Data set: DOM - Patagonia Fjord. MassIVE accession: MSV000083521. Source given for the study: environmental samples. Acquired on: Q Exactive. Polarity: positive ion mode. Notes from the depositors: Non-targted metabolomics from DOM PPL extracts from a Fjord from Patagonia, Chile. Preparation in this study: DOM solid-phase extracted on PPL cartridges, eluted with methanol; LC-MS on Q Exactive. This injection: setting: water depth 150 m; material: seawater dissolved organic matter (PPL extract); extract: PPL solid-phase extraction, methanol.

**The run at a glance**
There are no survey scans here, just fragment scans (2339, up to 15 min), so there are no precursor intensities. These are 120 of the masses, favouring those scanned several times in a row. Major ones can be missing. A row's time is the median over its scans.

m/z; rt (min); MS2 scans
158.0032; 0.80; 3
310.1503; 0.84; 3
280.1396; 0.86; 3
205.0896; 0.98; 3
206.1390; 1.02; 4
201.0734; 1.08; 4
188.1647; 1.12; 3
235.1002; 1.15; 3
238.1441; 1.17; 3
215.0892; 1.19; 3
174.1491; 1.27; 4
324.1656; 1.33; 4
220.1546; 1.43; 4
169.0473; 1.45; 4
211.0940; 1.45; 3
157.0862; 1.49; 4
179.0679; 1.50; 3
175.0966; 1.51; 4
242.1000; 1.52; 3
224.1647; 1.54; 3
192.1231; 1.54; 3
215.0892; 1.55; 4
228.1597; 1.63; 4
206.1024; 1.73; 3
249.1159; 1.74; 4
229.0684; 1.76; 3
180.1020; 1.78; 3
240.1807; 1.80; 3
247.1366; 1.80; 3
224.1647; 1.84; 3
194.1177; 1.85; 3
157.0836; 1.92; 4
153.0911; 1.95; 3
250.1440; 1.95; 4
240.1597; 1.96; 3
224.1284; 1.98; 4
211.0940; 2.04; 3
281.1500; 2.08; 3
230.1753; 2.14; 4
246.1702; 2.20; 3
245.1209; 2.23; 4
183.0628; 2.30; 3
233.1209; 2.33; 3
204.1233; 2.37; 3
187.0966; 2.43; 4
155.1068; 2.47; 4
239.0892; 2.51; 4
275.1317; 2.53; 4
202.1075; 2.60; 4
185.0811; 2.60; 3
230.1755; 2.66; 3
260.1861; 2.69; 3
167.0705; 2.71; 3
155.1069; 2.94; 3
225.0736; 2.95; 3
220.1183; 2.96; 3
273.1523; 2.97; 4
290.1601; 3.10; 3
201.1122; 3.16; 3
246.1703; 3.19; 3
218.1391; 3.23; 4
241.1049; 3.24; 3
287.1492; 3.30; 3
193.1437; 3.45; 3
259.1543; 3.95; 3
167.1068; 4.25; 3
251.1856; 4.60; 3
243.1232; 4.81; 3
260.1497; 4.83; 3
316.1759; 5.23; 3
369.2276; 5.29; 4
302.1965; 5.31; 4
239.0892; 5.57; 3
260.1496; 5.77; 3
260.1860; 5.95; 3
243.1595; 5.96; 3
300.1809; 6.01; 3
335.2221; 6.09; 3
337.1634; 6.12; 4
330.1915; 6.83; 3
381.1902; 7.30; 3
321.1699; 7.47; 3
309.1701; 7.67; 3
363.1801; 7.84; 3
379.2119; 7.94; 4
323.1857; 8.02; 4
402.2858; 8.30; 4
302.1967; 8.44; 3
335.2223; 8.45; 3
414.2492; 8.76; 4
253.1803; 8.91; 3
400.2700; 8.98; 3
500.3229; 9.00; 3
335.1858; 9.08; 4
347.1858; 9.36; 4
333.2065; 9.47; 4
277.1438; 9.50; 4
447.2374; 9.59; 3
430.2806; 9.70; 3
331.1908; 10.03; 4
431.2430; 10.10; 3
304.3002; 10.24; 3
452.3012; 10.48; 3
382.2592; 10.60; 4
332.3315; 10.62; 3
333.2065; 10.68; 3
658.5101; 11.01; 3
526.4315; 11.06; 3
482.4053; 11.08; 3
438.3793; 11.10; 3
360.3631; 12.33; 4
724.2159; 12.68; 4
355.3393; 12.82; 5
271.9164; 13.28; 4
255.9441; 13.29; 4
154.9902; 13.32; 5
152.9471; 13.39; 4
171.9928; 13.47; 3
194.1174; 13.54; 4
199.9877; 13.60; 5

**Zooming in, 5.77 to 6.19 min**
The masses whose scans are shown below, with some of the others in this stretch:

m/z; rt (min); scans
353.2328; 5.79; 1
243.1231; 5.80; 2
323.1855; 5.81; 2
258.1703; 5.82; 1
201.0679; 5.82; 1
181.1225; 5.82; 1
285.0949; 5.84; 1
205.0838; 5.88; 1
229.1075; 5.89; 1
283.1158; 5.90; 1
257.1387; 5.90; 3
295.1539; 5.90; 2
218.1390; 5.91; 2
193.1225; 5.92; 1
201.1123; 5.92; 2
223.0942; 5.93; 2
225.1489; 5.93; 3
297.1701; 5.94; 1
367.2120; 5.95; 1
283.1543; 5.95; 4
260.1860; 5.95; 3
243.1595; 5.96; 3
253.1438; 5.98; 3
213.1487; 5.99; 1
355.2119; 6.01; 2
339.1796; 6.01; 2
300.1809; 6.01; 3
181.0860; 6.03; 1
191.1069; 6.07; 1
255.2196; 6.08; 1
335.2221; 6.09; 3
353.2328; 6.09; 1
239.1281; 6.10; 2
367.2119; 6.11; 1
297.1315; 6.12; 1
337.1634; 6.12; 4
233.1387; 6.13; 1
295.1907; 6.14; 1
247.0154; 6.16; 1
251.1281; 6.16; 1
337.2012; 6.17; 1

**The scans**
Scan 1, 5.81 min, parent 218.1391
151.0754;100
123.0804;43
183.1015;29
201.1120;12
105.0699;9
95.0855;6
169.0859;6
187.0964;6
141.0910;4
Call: Composition C10H20NO4+; not identified further. Confidence 1.00.
Peak assignments: 201.1120: C10H17O4+ loss of NH3 | 187.0964: C9H15O4+ loss of CH5N | 183.1015: C10H15O3+ loss of H2O + NH3 | 169.0859: C9H13O3+ | 151.0754: C9H11O2+ | 141.0910: C8H13O2+ loss of C2H7NO2 | 105.0699: C8H9+ | 95.0855: C7H11+

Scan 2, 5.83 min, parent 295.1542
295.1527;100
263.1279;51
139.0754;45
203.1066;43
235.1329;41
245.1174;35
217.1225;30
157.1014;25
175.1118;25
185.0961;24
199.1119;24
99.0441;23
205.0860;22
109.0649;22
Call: Composition C16H23O5+; not identified further. Confidence 0.99.
Peak assignments: 295.1527: C16H23O5+ precursor | 263.1279: C15H19O4+ loss of CH4O | 245.1174: C15H17O3+ | 235.1329: C14H19O3+ loss of C2H4O2 | 217.1225: C14H17O2+ loss of C2H6O3 | 205.0860: C12H13O3+ loss of C4H10O2 | 203.1066: C13H15O2+ loss of C3H8O3 | 199.1119: C14H15O+ | 185.0961: C13H13O+ | 175.1118: C12H15O+ | 157.1014: C12H13+ | 139.0754: C8H11O2+ | 109.0649: C7H9O+ | 99.0441: C5H7O2+

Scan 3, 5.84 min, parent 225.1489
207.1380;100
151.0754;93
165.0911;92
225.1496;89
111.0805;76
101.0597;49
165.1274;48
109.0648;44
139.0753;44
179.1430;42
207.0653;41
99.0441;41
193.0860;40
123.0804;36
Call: Composition C13H21O3+; not identified further. Confidence 1.00.
Peak assignments: 225.1496: C13H21O3+ precursor | 207.1380: C13H19O2+ loss of H2O | 179.1430: C12H19O+ loss of CH2O2 | 165.1274: C11H17O+ loss of C2H4O2 | 151.0754: C9H11O2+ loss of C4H10O | 139.0753: C8H11O2+ loss of C5H10O | 111.0805: C7H11O+ | 109.0648: C7H9O+ | 101.0597: C5H9O2+ | 99.0441: C5H7O2+

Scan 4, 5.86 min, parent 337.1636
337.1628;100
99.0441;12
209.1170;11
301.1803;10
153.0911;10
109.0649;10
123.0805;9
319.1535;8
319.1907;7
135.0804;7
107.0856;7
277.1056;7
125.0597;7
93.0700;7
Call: Likely formula C16H26O6 ([M+Na]+, ion C16H26NaO6+). A better scan would help confirm this. Confidence 0.84.
Peak assignments: 337.1628: C16H26NaO6+ precursor | 277.1056: C13H18NaO5+ loss of C3H8O | 209.1170: C12H17O3+ | 153.0911: C9H13O2+ | 109.0649: C7H9O+ | 107.0856: C8H11+ | 99.0441: C5H7O2+ | 93.0700: C7H9+

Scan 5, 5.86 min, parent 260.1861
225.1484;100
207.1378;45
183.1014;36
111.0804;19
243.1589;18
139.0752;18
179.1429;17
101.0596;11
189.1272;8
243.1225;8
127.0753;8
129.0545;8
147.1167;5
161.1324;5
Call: Likely formula C13H22O4 ([M+NH4]+, ion C13H26NO4+). Confidence 0.99.
Peak assignments: 243.1589: C13H23O4+ loss of NH3 | 225.1484: C13H21O3+ loss of H2O + NH3 | 207.1378: C13H19O2+ loss of 2 H2O + NH3 | 189.1272: C13H17O+ | 183.1014: C10H15O3+ | 179.1429: C12H19O+ | 161.1324: C12H17+ | 147.1167: C11H15+ | 139.0752: C8H11O2+ | 129.0545: C6H9O3+ | 127.0753: C7H11O2+ | 111.0804: C7H11O+ | 101.0596: C5H9O2+

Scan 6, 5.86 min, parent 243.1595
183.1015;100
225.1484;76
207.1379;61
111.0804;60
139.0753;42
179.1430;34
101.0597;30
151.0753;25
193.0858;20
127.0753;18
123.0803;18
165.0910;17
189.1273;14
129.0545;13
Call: Elutes with scan 5, and together they fit one molecule, C13H22O4, as [M+NH4]+ there and [M+H]+ here. That would make the ion C13H23O4+.
Peak assignments: 225.1484: C13H21O3+ loss of H2O | 207.1379: C13H19O2+ loss of 2 H2O | 189.1273: C13H17O+ loss of 3 H2O | 183.1015: C10H15O3+ loss of C3H8O | 179.1430: C12H19O+ loss of CH2O2 + H2O | 139.0753: C8H11O2+ | 129.0545: C6H9O3+ | 127.0753: C7H11O2+ | 111.0804: C7H11O+ | 101.0597: C5H9O2+

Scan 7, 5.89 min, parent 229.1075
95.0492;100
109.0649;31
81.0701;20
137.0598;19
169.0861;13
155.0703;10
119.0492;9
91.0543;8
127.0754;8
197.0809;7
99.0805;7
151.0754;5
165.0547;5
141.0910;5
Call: Likely formula C11H16O5 ([M+H]+, ion C11H17O5+). Confidence 0.94.
Peak assignments: 197.0809: C10H13O4+ loss of CH4O | 169.0861: C9H13O3+ loss of C2H4O2 | 165.0547: C9H9O3+ | 155.0703: C8H11O3+ loss of C3H6O2 | 151.0754: C9H11O2+ loss of C2H6O3 | 141.0910: C8H13O2+ loss of C3H4O3 | 137.0598: C8H9O2+ loss of C3H8O3 | 127.0754: C7H11O2+ | 119.0492: C8H7O+ | 109.0649: C7H9O+ | 99.0805: C6H11O+ | 95.0492: C6H7O+ | 91.0543: C7H7+ | 81.0701: C6H9+
Ranked candidates for C11H16O5 [M+H]+: 4% dimethyl (E)-2-(2-oxopropyl)hex-2-enedioate, COC(=O)CCC=C(CC(C)=O)C(=O)OC | 4% methyl 2-[2-(2-methoxy-2-oxoethyl)-4-oxocyclopentyl]acetate, COC(=O)CC1CC(=O)CC1CC(=O)OC | 4% dimethyl 3-(1-oxobut-2-en-2-yl)pentanedioate, CC=C(C=O)C(CC(=O)OC)CC(=O)OC | 88% something else

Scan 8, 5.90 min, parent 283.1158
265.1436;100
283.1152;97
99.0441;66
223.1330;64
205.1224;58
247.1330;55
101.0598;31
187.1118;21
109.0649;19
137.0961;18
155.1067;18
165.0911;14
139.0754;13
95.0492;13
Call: Composition C12H20NaO6+; not identified further. This ion alone may not settle the call.

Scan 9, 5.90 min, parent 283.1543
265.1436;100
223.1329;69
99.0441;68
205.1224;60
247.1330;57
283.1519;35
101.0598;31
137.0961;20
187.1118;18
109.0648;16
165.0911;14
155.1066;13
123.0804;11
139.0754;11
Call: Composition C15H23O5+; not identified further. Confidence 1.00.
Peak assignments: 283.1519: C15H23O5+ precursor | 265.1436: C15H21O4+ loss of H2O | 247.1330: C15H19O3+ loss of 2 H2O | 223.1329: C13H19O3+ loss of C2H4O2 | 205.1224: C13H17O2+ loss of C2H6O3 | 187.1118: C13H15O+ | 155.1066: C9H15O2+ | 139.0754: C8H11O2+ | 137.0961: C9H13O+ | 109.0648: C7H9O+ | 101.0598: C5H9O2+ | 99.0441: C5H7O2+

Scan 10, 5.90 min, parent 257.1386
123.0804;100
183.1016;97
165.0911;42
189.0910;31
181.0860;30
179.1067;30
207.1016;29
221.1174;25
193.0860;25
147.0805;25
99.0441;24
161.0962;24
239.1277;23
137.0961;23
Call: Composition C13H21O5+; not identified further. Confidence 0.99.
Peak assignments: 239.1277: C13H19O4+ loss of H2O | 221.1174: C13H17O3+ loss of 2 H2O | 207.1016: C12H15O3+ | 193.0860: C11H13O3+ | 189.0910: C12H13O2+ | 183.1016: C10H15O3+ loss of C3H6O2 | 181.0860: C10H13O3+ loss of C3H8O2 | 179.1067: C11H15O2+ loss of C2H6O3 | 161.0962: C11H13O+ | 147.0805: C10H11O+ | 137.0961: C9H13O+ | 99.0441: C5H7O2+

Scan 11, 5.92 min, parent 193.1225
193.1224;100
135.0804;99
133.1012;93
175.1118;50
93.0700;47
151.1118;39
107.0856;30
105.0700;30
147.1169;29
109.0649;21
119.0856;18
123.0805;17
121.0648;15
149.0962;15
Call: Composition C12H17O2+; not identified further. Confidence 1.00.
Peak assignments: 193.1224: C12H17O2+ precursor | 175.1118: C12H15O+ loss of H2O | 151.1118: C10H15O+ loss of C2H2O | 147.1169: C11H15+ loss of CH2O2 | 119.0856: C9H11+ loss of C3H6O2 | 109.0649: C7H9O+ loss of C5H8O | 107.0856: C8H11+ loss of C4H6O2 | 105.0700: C8H9+ loss of C4H8O2 | 93.0700: C7H9+

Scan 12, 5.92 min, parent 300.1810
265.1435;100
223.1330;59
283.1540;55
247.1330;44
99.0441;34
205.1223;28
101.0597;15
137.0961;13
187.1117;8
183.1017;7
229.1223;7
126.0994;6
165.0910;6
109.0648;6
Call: Likely formula C15H22O5 ([M+NH4]+, ion C15H26NO5+). Confidence 0.99.
Peak assignments: 283.1540: C15H23O5+ loss of NH3 | 265.1435: C15H21O4+ loss of H2O + NH3 | 247.1330: C15H19O3+ loss of 2 H2O + NH3 | 229.1223: C15H17O2+ | 223.1330: C13H19O3+ loss of C2H7NO2 | 205.1223: C13H17O2+ | 187.1117: C13H15O+ | 183.1017: C10H15O3+ | 137.0961: C9H13O+ | 109.0648: C7H9O+ | 101.0597: C5H9O2+ | 99.0441: C5H7O2+
Ranked candidates for C15H22O5 [M+NH4]+: 13% 2,5,8,11,14-Pentadecanepentone, CC(=O)CCC(=O)CCC(=O)CCC(=O)CCC(C)=O | 87% something else

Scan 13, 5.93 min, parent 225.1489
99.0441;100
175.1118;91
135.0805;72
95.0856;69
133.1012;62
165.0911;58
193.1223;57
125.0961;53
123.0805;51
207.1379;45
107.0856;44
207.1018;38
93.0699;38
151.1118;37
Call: Composition C13H21O3+; not identified further. Confidence 1.00.
Peak assignments: 207.1379: C13H19O2+ loss of H2O | 193.1223: C12H17O2+ loss of CH4O | 175.1118: C12H15O+ | 151.1118: C10H15O+ loss of C3H6O2 | 125.0961: C8H13O+ | 107.0856: C8H11+ | 99.0441: C5H7O2+ | 95.0856: C7H11+ | 93.0699: C7H9+

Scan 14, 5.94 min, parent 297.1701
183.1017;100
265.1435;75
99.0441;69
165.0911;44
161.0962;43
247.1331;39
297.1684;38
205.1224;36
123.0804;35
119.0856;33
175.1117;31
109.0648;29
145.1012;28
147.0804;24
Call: Composition C16H25O5+; not identified further. Confidence 0.99.
Peak assignments: 297.1684: C16H25O5+ precursor | 265.1435: C15H21O4+ loss of CH4O | 247.1331: C15H19O3+ | 205.1224: C13H17O2+ loss of C3H8O3 | 183.1017: C10H15O3+ | 175.1117: C12H15O+ | 161.0962: C11H13O+ | 147.0804: C10H11O+ | 119.0856: C9H11+ | 109.0648: C7H9O+ | 99.0441: C5H7O2+

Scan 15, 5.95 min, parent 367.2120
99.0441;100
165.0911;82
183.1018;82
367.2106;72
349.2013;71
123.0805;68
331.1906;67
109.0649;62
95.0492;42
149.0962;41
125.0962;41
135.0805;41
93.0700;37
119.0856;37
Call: Composition C20H31O6+; not identified further. Confidence 0.97.
Peak assignments: 367.2106: C20H31O6+ precursor | 349.2013: C20H29O5+ loss of H2O | 331.1906: C20H27O4+ loss of 2 H2O | 183.1018: C10H15O3+ | 125.0962: C8H13O+ | 119.0856: C9H11+ | 109.0649: C7H9O+ | 99.0441: C5H7O2+ | 95.0492: C6H7O+ | 93.0700: C7H9+

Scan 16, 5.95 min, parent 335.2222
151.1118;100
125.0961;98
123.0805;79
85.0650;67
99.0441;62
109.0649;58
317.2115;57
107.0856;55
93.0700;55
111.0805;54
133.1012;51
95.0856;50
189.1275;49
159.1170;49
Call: Composition C20H31O4+; not identified further. Confidence 1.00.
Peak assignments: 317.2115: C20H29O3+ loss of H2O | 189.1275: C13H17O+ | 159.1170: C12H15+ | 151.1118: C10H15O+ | 125.0961: C8H13O+ | 111.0805: C7H11O+ | 109.0649: C7H9O+ | 107.0856: C8H11+ | 99.0441: C5H7O2+ | 95.0856: C7H11+ | 93.0700: C7H9+ | 85.0650: C5H9O+

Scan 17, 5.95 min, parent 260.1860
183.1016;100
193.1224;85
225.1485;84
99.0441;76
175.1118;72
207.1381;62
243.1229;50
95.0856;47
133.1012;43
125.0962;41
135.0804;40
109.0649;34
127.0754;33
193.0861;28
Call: Likely formula C13H22O4 ([M+NH4]+, ion C13H26NO4+). Confidence 0.98.
Peak assignments: 225.1485: C13H21O3+ loss of H2O + NH3 | 207.1381: C13H19O2+ loss of 2 H2O + NH3 | 193.1224: C12H17O2+ | 183.1016: C10H15O3+ | 175.1118: C12H15O+ | 127.0754: C7H11O2+ | 125.0962: C8H13O+ | 109.0649: C7H9O+ | 99.0441: C5H7O2+ | 95.0856: C7H11+

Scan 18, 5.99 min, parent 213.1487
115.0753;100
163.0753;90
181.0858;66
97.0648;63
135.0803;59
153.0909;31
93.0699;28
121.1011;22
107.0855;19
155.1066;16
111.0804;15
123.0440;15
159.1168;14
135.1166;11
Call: Likely formula C12H20O3 ([M+H]+, ion C12H21O3+). Confidence 0.75.
Peak assignments: 159.1168: C12H15+ loss of 3 H2O | 155.1066: C9H15O2+ loss of C3H6O | 153.0909: C9H13O2+ loss of C3H8O | 135.1166: C10H15+ loss of C2H6O3 | 115.0753: C6H11O2+ loss of C6H10O | 111.0804: C7H11O+ | 107.0855: C8H11+ | 97.0648: C6H9O+ | 93.0699: C7H9+

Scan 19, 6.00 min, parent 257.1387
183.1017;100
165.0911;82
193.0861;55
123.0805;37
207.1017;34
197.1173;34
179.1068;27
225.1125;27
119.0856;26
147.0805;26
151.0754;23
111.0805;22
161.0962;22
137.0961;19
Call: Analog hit: Methyl jasmonate | CCC=CCC1C(=O)CCC1CC(=O)OC | [M+H]+ | delta +31.9898 | +O2. Likely C13H20O5, observed as [M+H]+. The scaffold is a hypothesis.
Peak assignments: 225.1125: C12H17O4+ loss of CH4O | 207.1017: C12H15O3+ | 197.1173: C11H17O3+ loss of C2H4O2 | 183.1017: C10H15O3+ loss of C3H6O2 | 179.1068: C11H15O2+ loss of C2H6O3 | 151.0754: C9H11O2+ | 119.0856: C9H11+ | 111.0805: C7H11O+

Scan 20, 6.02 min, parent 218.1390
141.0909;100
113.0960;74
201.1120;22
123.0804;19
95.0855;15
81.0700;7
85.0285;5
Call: Composition C10H20NO4+; not identified further. Confidence 1.00.
Peak assignments: 201.1120: C10H17O4+ loss of NH3 | 141.0909: C8H13O2+ loss of C2H7NO2 | 113.0960: C7H13O+ | 95.0855: C7H11+ | 85.0285: C4H5O2+ | 81.0700: C6H9+

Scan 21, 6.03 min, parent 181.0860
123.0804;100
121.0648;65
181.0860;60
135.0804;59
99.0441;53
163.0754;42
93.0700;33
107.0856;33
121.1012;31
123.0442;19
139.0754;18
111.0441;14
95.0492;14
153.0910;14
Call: Composition C10H13O3+; not identified further. Confidence 1.00.
Peak assignments: 181.0860: C10H13O3+ precursor | 163.0754: C10H11O2+ loss of H2O | 153.0910: C9H13O2+ loss of CO | 139.0754: C8H11O2+ loss of C2H2O | 123.0442: C7H7O2+ loss of C3H6O | 111.0441: C6H7O2+ loss of C4H6O | 107.0856: C8H11+ loss of C2H2O3 | 99.0441: C5H7O2+ loss of C5H6O | 95.0492: C6H7O+ loss of C4H6O2 | 93.0700: C7H9+ loss of C3H4O3

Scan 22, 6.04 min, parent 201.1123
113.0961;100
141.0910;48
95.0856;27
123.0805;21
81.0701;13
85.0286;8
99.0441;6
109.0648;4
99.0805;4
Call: Composition C10H17O4+; not identified further. Confidence 1.00.
Peak assignments: 141.0910: C8H13O2+ loss of C2H4O2 | 113.0961: C7H13O+ loss of C3H4O3 | 109.0648: C7H9O+ loss of C3H8O3 | 99.0805: C6H11O+ | 99.0441: C5H7O2+ | 95.0856: C7H11+ | 85.0286: C4H5O2+ | 81.0701: C6H9+

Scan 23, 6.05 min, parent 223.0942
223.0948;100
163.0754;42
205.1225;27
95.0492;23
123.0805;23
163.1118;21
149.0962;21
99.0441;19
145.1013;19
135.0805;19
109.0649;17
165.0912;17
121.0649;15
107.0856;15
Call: Likely formula C10H16O4 ([M+Na]+, ion C10H16NaO4+). A better scan would help confirm this. Confidence 0.73.
Peak assignments: 223.0948: C10H16NaO4+ precursor | 163.0754: C10H11O2+ | 109.0649: C7H9O+ | 107.0856: C8H11+ | 99.0441: C5H7O2+ | 95.0492: C6H7O+

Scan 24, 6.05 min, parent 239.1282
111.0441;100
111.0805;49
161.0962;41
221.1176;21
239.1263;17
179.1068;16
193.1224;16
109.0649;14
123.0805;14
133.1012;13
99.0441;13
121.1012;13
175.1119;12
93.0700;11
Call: Composition C13H19O4+; not identified further. Confidence 0.99.
Peak assignments: 239.1263: C13H19O4+ precursor | 221.1176: C13H17O3+ loss of H2O | 193.1224: C12H17O2+ loss of CH2O2 | 179.1068: C11H15O2+ loss of C2H4O2 | 175.1119: C12H15O+ loss of CH2O2 + H2O | 161.0962: C11H13O+ loss of C2H6O3 | 111.0805: C7H11O+ | 111.0441: C6H7O2+ | 109.0649: C7H9O+ | 99.0441: C5H7O2+ | 93.0700: C7H9+

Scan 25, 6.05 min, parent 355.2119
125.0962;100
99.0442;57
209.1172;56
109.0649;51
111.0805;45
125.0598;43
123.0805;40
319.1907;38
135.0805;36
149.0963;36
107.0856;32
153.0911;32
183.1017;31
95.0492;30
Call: Composition C19H31O6+; not identified further. Confidence 1.00.
Peak assignments: 319.1907: C19H27O4+ loss of 2 H2O | 209.1172: C12H17O3+ | 183.1017: C10H15O3+ | 153.0911: C9H13O2+ | 125.0962: C8H13O+ | 111.0805: C7H11O+ | 109.0649: C7H9O+ | 107.0856: C8H11+ | 99.0442: C5H7O2+ | 95.0492: C6H7O+

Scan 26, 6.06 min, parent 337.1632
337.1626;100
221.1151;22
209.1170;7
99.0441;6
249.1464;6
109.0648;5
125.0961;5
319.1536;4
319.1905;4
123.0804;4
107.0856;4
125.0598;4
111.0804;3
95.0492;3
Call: Likely formula C16H26O6 ([M+Na]+, ion C16H26NaO6+). A better scan would help confirm this. Confidence 0.81.
Peak assignments: 337.1626: C16H26NaO6+ precursor | 249.1464: C13H22NaO3+ loss of C3H4O3 | 221.1151: C11H18NaO3+ | 209.1170: C12H17O3+ | 125.0961: C8H13O+ | 111.0804: C7H11O+ | 109.0648: C7H9O+ | 107.0856: C8H11+ | 99.0441: C5H7O2+ | 95.0492: C6H7O+

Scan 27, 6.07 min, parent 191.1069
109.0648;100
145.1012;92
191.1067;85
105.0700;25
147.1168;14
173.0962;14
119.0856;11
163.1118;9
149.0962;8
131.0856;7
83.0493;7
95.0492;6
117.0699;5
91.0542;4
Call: Composition C12H15O2+; not identified further. Confidence 1.00.
Peak assignments: 191.1067: C12H15O2+ precursor | 173.0962: C12H13O+ loss of H2O | 163.1118: C11H15O+ loss of CO | 147.1168: C11H15+ loss of CO2 | 131.0856: C10H11+ loss of C2H4O2 | 119.0856: C9H11+ loss of C3H4O2 | 117.0699: C9H9+ loss of C3H6O2 | 109.0648: C7H9O+ loss of C5H6O | 105.0700: C8H9+ loss of C4H6O2 | 95.0492: C6H7O+ loss of C6H8O | 91.0542: C7H7+ | 83.0493: C5H7O+

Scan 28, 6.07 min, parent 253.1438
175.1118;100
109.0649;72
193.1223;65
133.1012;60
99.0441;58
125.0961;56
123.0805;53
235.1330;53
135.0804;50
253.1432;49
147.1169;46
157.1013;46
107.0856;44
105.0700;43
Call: Composition C14H21O4+; not identified further. Confidence 0.98.
Peak assignments: 253.1432: C14H21O4+ precursor | 235.1330: C14H19O3+ loss of H2O | 193.1223: C12H17O2+ loss of C2H4O2 | 175.1118: C12H15O+ loss of C2H6O3 | 157.1013: C12H13+ | 147.1169: C11H15+ | 125.0961: C8H13O+ | 109.0649: C7H9O+ | 107.0856: C8H11+ | 105.0700: C8H9+ | 99.0441: C5H7O2+

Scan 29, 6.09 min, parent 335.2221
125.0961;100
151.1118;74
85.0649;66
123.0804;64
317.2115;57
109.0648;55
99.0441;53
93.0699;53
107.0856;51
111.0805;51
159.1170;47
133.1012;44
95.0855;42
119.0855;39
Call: Composition C20H31O4+; not identified further. Confidence 1.00.
Peak assignments: 317.2115: C20H29O3+ loss of H2O | 159.1170: C12H15+ | 151.1118: C10H15O+ | 125.0961: C8H13O+ | 119.0855: C9H11+ | 111.0805: C7H11O+ | 109.0648: C7H9O+ | 107.0856: C8H11+ | 99.0441: C5H7O2+ | 95.0855: C7H11+ | 93.0699: C7H9+ | 85.0649: C5H9O+

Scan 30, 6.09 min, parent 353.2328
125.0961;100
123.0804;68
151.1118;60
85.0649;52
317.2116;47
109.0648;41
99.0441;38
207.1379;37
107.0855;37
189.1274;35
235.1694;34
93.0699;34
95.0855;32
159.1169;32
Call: Likely formula C20H32O5 ([M+H]+, ion C20H33O5+). Confidence 0.74.
Peak assignments: 317.2116: C20H29O3+ loss of 2 H2O | 235.1694: C15H23O2+ | 207.1379: C13H19O2+ | 189.1274: C13H17O+ | 159.1169: C12H15+ | 151.1118: C10H15O+ | 125.0961: C8H13O+ | 109.0648: C7H9O+ | 107.0855: C8H11+ | 99.0441: C5H7O2+ | 95.0855: C7H11+ | 93.0699: C7H9+ | 85.0649: C5H9O+

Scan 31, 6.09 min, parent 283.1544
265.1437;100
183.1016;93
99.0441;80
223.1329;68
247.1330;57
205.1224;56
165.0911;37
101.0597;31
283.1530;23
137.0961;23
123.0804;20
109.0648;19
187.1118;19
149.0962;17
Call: Composition C15H23O5+; not identified further. Confidence 1.00.
Peak assignments: 283.1530: C15H23O5+ precursor | 265.1437: C15H21O4+ loss of H2O | 247.1330: C15H19O3+ loss of 2 H2O | 223.1329: C13H19O3+ loss of C2H4O2 | 205.1224: C13H17O2+ loss of C2H6O3 | 187.1118: C13H15O+ | 183.1016: C10H15O3+ | 137.0961: C9H13O+ | 109.0648: C7H9O+ | 101.0597: C5H9O2+ | 99.0441: C5H7O2+

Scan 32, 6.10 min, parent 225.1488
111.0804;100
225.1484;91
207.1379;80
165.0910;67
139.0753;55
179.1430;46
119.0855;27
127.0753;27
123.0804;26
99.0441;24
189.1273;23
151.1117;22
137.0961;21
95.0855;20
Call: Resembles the [M+H-H2O]+ spectrum of 5-(6-Methyl-6-hydroxyheptyl)furan-2(5H)-one (CC(C)(O)CCCCCC1C=CC(=O)O1, m/z 195.1380); the precursor differs by +CH2O. That gives C13H21O3+. The formula is firmer than the structure.
Peak assignments: 225.1484: C13H21O3+ precursor | 207.1379: C13H19O2+ loss of H2O | 189.1273: C13H17O+ loss of 2 H2O | 179.1430: C12H19O+ loss of CH2O2 | 151.1117: C10H15O+ loss of C3H6O2 | 139.0753: C8H11O2+ loss of C5H10O | 137.0961: C9H13O+ loss of C4H8O2 | 127.0753: C7H11O2+ loss of C6H10O | 119.0855: C9H11+ | 111.0804: C7H11O+ | 99.0441: C5H7O2+ | 95.0855: C7H11+

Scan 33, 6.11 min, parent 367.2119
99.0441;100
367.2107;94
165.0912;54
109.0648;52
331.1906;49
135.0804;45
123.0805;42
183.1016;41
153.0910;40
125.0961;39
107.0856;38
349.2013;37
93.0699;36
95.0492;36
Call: Composition C20H31O6+; not identified further. Confidence 0.97.
Peak assignments: 367.2107: C20H31O6+ precursor | 349.2013: C20H29O5+ loss of H2O | 331.1906: C20H27O4+ loss of 2 H2O | 183.1016: C10H15O3+ | 153.0910: C9H13O2+ | 125.0961: C8H13O+ | 109.0648: C7H9O+ | 107.0856: C8H11+ | 99.0441: C5H7O2+ | 95.0492: C6H7O+ | 93.0699: C7H9+

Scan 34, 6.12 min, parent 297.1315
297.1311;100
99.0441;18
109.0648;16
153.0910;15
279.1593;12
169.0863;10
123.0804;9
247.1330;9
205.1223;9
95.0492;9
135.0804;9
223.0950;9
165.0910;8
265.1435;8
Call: Composition C13H22NaO6+; not identified further. This ion alone may not settle the call. Confidence 0.91.
Peak assignments: 297.1311: C13H22NaO6+ precursor | 223.0950: C10H16NaO4+ loss of C3H6O2 | 205.1223: C13H17O2+ | 169.0863: C9H13O3+ | 153.0910: C9H13O2+ | 109.0648: C7H9O+ | 99.0441: C5H7O2+ | 95.0492: C6H7O+

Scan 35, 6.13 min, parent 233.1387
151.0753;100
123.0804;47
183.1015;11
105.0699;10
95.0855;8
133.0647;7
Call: Likely formula C11H20O5 ([M+H]+, ion C11H21O5+). Confidence 0.98.
Peak assignments: 183.1015: C10H15O3+ | 151.0753: C9H11O2+ | 133.0647: C9H9O+ | 105.0699: C8H9+ | 95.0855: C7H11+

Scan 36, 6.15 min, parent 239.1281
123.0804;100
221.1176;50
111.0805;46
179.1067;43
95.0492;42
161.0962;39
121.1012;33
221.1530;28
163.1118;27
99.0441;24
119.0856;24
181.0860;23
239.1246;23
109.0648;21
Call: Composition C13H19O4+; not identified further. A better scan would help confirm this. Confidence 0.98.
Peak assignments: 221.1176: C13H17O3+ loss of H2O | 181.0860: C10H13O3+ loss of C3H6O | 179.1067: C11H15O2+ loss of C2H4O2 | 163.1118: C11H15O+ loss of C2H4O3 | 161.0962: C11H13O+ loss of C2H6O3 | 119.0856: C9H11+ | 111.0805: C7H11O+ | 109.0648: C7H9O+ | 99.0441: C5H7O2+ | 95.0492: C6H7O+

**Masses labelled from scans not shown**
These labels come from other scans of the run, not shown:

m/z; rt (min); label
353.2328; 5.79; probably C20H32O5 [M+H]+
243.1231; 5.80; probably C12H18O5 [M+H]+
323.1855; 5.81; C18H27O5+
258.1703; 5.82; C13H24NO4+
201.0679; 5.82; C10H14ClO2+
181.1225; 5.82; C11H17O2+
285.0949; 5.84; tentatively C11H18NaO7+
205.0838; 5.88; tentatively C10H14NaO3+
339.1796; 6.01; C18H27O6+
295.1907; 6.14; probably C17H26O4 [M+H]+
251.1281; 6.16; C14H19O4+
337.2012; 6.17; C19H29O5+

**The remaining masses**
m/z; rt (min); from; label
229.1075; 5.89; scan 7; probably C11H16O5 [M+H]+
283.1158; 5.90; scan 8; probably C12H20NaO6+
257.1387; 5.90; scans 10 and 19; probably C13H20O5 [M+H]+
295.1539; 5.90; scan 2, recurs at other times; C16H23O5+ (perhaps background, or a peak's tail)
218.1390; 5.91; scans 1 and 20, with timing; probably [M+NH4]+ of the molecule that gives 223.0942 (C10H16O4)
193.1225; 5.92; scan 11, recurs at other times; C12H17O2+ (perhaps background, or a peak's tail)
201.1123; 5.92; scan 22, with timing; probably [M+H]+ of the molecule that gives 223.0942 (C10H16O4)
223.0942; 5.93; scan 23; probably C10H16O4 [M+Na]+
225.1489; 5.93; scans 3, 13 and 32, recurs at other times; C13H21O3+ (perhaps background, or a peak's tail)
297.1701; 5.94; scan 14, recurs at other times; C16H25O5+ (perhaps background, or a peak's tail)
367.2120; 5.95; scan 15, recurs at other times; C20H31O6+ (perhaps background, or a peak's tail)
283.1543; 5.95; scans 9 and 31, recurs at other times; C15H23O5+ (perhaps background, or a peak's tail)
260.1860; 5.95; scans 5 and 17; probably C13H22O4 [M+NH4]+
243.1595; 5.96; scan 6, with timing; probably [M+H]+ of the molecule that gives 260.1860 (C13H22O4)
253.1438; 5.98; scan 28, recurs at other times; C14H21O4+ (perhaps background, or a peak's tail)
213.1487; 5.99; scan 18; probably C12H20O3 [M+H]+
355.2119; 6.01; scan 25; C19H31O6+
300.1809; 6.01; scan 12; probably C15H22O5 [M+NH4]+
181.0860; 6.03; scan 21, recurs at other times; C10H13O3+ (perhaps background, or a peak's tail)
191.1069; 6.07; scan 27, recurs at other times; C12H15O2+ (perhaps background, or a peak's tail)
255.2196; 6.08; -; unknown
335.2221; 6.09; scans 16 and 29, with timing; probably [M+H-H2O]+ of the molecule that gives 353.2328 (C20H32O5)
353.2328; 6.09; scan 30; probably C20H32O5 [M+H]+
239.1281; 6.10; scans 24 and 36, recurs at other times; C13H19O4+ (perhaps background, or a peak's tail)
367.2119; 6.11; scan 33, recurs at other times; C20H31O6+ (perhaps background, or a peak's tail)
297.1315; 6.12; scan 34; probably C13H22NaO6+
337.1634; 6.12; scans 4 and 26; probably C16H26O6 [M+Na]+
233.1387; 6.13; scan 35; probably C11H20O5 [M+H]+
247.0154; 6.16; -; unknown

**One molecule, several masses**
- At 5.93 min, 3 masses probably come from one molecule, C10H16O4: 223.0942 [M+Na]+, 201.1123 [M+H]+ and 218.1390 [M+NH4]+.
- At 5.95 min, 2 masses probably come from one molecule, C13H22O4: 260.1860 [M+NH4]+ and 243.1595 [M+H]+.
- At 6.09 min, 2 masses probably come from one molecule, C20H32O5: 353.2328 [M+H]+ and 335.2221 [M+H-H2O]+.